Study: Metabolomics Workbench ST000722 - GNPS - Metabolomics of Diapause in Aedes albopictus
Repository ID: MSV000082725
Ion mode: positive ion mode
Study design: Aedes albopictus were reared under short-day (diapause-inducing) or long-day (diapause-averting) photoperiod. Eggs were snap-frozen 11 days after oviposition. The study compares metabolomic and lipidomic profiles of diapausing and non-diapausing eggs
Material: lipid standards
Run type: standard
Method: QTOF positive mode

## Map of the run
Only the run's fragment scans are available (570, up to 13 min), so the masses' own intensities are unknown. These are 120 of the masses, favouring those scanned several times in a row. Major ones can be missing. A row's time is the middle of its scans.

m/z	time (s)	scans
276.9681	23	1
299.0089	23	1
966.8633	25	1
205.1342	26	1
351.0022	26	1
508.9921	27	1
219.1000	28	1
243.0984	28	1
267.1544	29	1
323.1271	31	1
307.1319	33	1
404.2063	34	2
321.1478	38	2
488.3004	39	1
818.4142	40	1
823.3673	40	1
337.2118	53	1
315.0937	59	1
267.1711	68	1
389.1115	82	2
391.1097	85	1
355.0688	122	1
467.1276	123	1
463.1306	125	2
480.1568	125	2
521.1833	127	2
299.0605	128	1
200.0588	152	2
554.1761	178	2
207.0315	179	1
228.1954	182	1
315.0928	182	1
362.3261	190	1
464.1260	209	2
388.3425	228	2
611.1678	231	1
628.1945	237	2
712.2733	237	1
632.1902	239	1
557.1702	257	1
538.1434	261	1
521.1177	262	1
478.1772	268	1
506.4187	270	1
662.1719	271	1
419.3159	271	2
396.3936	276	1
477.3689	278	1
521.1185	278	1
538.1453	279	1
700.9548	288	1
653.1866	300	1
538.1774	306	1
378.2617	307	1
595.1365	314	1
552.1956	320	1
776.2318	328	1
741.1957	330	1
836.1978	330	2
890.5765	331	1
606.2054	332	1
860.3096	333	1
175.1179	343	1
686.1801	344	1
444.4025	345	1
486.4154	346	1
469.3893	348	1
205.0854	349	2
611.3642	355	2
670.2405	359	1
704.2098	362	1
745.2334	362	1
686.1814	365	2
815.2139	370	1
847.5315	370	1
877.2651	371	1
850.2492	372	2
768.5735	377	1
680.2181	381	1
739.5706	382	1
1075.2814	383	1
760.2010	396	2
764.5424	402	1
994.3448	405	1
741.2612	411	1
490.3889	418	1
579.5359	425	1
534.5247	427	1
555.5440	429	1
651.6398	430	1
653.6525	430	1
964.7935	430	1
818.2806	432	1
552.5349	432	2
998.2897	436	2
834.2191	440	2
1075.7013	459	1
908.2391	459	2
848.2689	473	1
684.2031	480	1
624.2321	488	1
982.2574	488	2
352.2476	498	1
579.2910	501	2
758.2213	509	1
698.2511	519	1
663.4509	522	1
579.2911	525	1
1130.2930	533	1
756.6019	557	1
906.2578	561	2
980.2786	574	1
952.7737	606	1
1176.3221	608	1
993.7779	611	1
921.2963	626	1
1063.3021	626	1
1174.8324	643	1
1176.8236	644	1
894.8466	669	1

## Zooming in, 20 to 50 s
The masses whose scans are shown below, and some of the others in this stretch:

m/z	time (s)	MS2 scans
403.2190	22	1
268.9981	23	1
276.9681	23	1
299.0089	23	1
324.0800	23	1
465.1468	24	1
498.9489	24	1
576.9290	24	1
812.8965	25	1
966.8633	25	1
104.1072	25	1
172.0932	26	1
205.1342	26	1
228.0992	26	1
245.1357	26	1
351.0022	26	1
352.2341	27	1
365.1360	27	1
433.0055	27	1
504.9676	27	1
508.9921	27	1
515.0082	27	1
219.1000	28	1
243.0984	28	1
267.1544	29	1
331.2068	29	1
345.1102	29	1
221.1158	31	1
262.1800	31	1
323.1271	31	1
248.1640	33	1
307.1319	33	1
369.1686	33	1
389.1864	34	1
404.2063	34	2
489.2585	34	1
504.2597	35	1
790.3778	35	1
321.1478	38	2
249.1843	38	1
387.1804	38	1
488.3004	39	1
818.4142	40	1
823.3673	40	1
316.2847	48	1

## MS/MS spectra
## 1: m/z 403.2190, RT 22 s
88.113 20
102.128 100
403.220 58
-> Candidate ion formulas, none certain: C26H31N2S+, score 0.16. Low-mass fragments fit 102.128 C6H16N+, 88.113 C5H14N+.

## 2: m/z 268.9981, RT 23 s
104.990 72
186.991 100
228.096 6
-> Likely salt cluster ion: C6H9O6Na4+.

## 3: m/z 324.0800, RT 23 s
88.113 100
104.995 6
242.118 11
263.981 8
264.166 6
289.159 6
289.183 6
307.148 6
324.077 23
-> Candidate ion formulas, none certain: C16H19ClNO2S+, score 0.09. Low-mass fragments fit 88.113 C5H14N+.

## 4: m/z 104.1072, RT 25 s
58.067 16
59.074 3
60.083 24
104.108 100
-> Ion formula C5H14NO+; adduct and structure open. This scan alone may not settle the call.

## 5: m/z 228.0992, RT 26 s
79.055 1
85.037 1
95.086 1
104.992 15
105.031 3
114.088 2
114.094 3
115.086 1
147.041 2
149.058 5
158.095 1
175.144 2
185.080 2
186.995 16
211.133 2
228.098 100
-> Ion formula C12H15NNaO2+; adduct and structure open. This ion alone may not settle the call.

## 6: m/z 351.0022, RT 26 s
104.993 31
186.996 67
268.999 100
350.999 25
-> Likely salt cluster ion: C8H12O8Na5+.

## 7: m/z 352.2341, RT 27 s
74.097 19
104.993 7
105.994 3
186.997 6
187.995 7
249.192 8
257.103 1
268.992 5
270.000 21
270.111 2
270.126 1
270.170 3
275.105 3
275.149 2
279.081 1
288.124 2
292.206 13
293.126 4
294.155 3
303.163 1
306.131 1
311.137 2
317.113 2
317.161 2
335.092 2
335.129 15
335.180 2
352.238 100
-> Low-mass fragments fit 74.097 C4H12N+.

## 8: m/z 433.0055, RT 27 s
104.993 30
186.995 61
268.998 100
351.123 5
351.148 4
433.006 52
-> Likely salt cluster ion: C10H15O10Na6+.

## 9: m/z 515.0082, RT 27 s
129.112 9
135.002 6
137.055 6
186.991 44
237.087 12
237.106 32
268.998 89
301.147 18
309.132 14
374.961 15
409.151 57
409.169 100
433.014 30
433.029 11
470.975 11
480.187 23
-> Likely salt cluster ion: C12H18O12Na7+. This scan alone may not settle the call.

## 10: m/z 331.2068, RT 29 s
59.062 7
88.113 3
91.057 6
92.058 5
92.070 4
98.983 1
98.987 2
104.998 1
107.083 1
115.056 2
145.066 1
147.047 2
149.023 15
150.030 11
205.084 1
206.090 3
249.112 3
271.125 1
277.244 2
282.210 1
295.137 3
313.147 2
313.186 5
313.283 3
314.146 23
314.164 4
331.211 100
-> Low-mass fragments fit 92.070 C3H10NO2+, 88.113 C5H14N+, 59.062 C2H7N2+.

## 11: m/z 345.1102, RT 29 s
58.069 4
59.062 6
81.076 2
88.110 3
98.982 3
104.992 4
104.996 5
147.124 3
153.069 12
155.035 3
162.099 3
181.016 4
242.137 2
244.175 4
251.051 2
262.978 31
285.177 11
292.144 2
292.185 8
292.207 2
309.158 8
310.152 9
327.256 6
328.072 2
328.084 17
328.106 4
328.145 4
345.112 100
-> Mass differences fit NH3 to 328.084. Low-mass fragments fit 147.124 C5H15N4O+, 59.062 C2H7N2+.

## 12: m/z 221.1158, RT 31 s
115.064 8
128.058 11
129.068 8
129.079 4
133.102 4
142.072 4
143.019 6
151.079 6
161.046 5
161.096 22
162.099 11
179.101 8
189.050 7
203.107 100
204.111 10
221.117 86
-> Tentative composition C13H17O3+.
Fragment ions:
  133.102 C10H13+ (C3H4O3 lost)
  161.096 C11H13O+ (C2H4O2 lost)
  203.107 C13H15O2+ (H2O lost)
  221.117 C13H17O3+ precursor

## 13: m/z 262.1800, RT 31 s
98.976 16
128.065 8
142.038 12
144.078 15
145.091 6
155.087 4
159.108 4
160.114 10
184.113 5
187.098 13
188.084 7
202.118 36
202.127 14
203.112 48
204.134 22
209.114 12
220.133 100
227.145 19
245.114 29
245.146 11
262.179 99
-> C16H24NO2+; most likely C16H23NO2 as [M+H]+. No structure assigned.

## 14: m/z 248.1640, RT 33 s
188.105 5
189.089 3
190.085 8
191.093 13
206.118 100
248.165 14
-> C15H22NO2+; most likely C15H21NO2 as [M+H]+. No structure assigned.
Fragment ions:
  190.085 C11H12NO2+ (C4H10 lost)
  206.118 C12H16NO2+ (C3H6 lost)
  248.165 C15H22NO2+ precursor

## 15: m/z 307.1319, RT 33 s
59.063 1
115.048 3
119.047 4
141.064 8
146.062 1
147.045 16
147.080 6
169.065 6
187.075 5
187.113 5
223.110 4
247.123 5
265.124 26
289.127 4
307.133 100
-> Tentative composition C20H19O3+.
Fragment ions:
  147.045 C9H7O2+ (C11H12O lost)
  147.080 C10H11O+ (C10H8O2 lost)
  169.065 C12H9O+ (C8H10O2 lost)
  187.075 C12H11O2+ (C8H8O lost)
  187.113 C13H15O+ (C7H4O2 lost)
  223.110 C16H15O+ (C4H4O2 lost)
  265.124 C18H17O2+ (C2H2O lost)
  307.133 C20H19O3+ precursor

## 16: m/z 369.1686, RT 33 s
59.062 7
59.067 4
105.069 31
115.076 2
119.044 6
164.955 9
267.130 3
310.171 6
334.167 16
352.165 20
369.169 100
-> Tentative composition C22H25O5+. This ion alone may not settle the call.
Fragment ions:
  105.069 C8H9+
  115.076 C6H11O2+
  369.169 C22H25O5+ precursor

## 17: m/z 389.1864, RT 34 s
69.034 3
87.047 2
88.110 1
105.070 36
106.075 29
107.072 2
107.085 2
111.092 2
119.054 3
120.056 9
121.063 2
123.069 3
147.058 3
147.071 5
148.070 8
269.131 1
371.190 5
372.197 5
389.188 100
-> Tentative composition C22H27O6+. What was isolated is the M+2 isotope of that ion.

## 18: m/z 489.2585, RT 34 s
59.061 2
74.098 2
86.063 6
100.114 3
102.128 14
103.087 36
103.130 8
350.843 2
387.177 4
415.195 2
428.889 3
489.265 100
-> Low-mass fragments fit 103.087 C4H11N2O+, 102.128 C6H16N+, 74.098 C4H12N+, 59.061 C2H7N2+.

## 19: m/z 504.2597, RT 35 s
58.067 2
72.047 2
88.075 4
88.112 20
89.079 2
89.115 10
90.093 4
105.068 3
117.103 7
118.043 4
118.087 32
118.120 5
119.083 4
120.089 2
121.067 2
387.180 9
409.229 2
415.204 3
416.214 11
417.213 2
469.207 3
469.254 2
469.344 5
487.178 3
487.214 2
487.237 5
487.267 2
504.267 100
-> Mass differences fit NH3 to 487.237. Low-mass fragments fit 118.087 C5H12NO2+, 117.103 C5H13N2O+, 90.093 C4H12NO+, 88.112 C5H14N+, 88.075 C4H10NO+.

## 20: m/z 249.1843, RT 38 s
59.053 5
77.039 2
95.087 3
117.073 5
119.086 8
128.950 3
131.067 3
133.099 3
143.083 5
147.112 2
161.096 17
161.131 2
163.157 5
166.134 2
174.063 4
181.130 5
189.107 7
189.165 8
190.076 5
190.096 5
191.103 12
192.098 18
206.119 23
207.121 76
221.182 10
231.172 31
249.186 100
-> Tentative composition C16H25O2+.

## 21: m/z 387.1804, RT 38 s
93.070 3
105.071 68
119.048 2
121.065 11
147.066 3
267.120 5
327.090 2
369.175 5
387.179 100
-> C22H27O6+; most likely C22H26O6 as [M+H]+. No structure assigned.
Fragment ions:
  93.070 C7H9+
  105.071 C8H9+
  121.065 C8H9O+
  147.066 C6H11O4+
  387.179 C22H27O6+ precursor
Ranked candidates for C22H26O6 [M+H]+:
  Cc1ccc(C2OC3COC(c4ccc(C)cc4)OC3C(C(O)CO)O2)cc1 (0.51)
  Cc1ccc(C2OCC(C3OC(c4ccc(C)cc4)OC3C(O)CO)O2)cc1 (0.05)
  Cc1ccc(C2OCC(C(O)C(O)C3COC(c4ccc(C)cc4)O3)O2)cc1 (0.04)
  none of these (0.40)

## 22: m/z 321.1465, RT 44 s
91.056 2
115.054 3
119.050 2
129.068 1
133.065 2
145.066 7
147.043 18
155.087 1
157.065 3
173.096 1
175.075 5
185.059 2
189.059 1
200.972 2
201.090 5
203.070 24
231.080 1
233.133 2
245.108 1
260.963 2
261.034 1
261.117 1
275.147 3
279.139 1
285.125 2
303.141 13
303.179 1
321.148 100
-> C21H21O3+; most likely C21H20O3 as [M+H]+. No structure assigned.
Fragment ions:
  115.054 C9H7+
  119.050 C8H7O+
  133.065 C9H9O+ (C12H12O2 lost)
  145.066 C10H9O+ (C11H12O2 lost)
  147.043 C9H7O2+ (C12H14O lost)
  157.065 C11H9O+ (C10H12O2 lost)
  173.096 C12H13O+ (C9H8O2 lost)
  175.075 C11H11O2+ (C10H10O lost)
  185.059 C12H9O2+ (C9H12O lost)
  201.090 C13H13O2+ (C8H8O lost)
  203.070 C12H11O3+ (C9H10 lost)
  231.080 C17H11O+ (C4H10O2 lost)
  233.133 C18H17+ (C3H4O3 lost)
  279.139 C19H19O2+ (C2H2O lost)
  321.148 C21H21O3+ precursor

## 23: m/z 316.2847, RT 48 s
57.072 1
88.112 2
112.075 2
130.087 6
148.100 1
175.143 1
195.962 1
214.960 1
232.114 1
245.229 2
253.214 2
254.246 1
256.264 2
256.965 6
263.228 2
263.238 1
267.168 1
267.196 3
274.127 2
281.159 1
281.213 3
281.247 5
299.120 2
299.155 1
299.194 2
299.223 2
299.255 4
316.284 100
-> Tentative composition C18H38NO3+.

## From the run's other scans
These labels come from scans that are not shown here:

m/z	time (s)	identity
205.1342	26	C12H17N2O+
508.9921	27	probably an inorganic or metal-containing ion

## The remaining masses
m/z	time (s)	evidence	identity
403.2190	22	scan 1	unlabelled
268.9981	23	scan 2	probably a salt cluster ion
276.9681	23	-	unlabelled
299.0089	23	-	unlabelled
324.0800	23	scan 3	unlabelled
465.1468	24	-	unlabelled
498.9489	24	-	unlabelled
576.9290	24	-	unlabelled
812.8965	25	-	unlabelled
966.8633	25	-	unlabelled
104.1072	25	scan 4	probably C5H14NO+
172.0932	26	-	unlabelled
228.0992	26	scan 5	probably C12H15NNaO2+
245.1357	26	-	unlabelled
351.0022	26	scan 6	probably a salt cluster ion
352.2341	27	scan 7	unlabelled
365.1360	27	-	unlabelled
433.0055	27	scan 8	probably a salt cluster ion
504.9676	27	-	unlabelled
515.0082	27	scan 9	probably a salt cluster ion
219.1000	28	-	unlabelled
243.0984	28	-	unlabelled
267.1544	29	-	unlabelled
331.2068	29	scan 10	unlabelled
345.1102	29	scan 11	unlabelled
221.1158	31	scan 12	tentatively C13H17O3+
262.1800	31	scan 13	probably C16H23NO2 [M+H]+
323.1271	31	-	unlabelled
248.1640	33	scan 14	probably C15H21NO2 [M+H]+
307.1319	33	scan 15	tentatively C20H19O3+
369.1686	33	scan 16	tentatively C22H25O5+
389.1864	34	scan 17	perhaps an isotope peak of C22H27O6+
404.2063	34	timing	probably [M+NH4]+ of the molecule that gives 387.1804 (C22H26O6)
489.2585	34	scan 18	unlabelled
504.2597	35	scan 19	unlabelled
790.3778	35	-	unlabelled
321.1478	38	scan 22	probably C21H20O3 [M+H]+
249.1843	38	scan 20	tentatively C16H25O2+
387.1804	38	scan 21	probably C22H26O6 [M+H]+
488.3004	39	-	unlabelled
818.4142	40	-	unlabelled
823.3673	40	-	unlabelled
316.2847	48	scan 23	tentatively C18H38NO3+

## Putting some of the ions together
- At 38 s, 2 masses probably come from one molecule, C22H26O6: 387.1804 [M+H]+ and 404.2063 [M+NH4]+.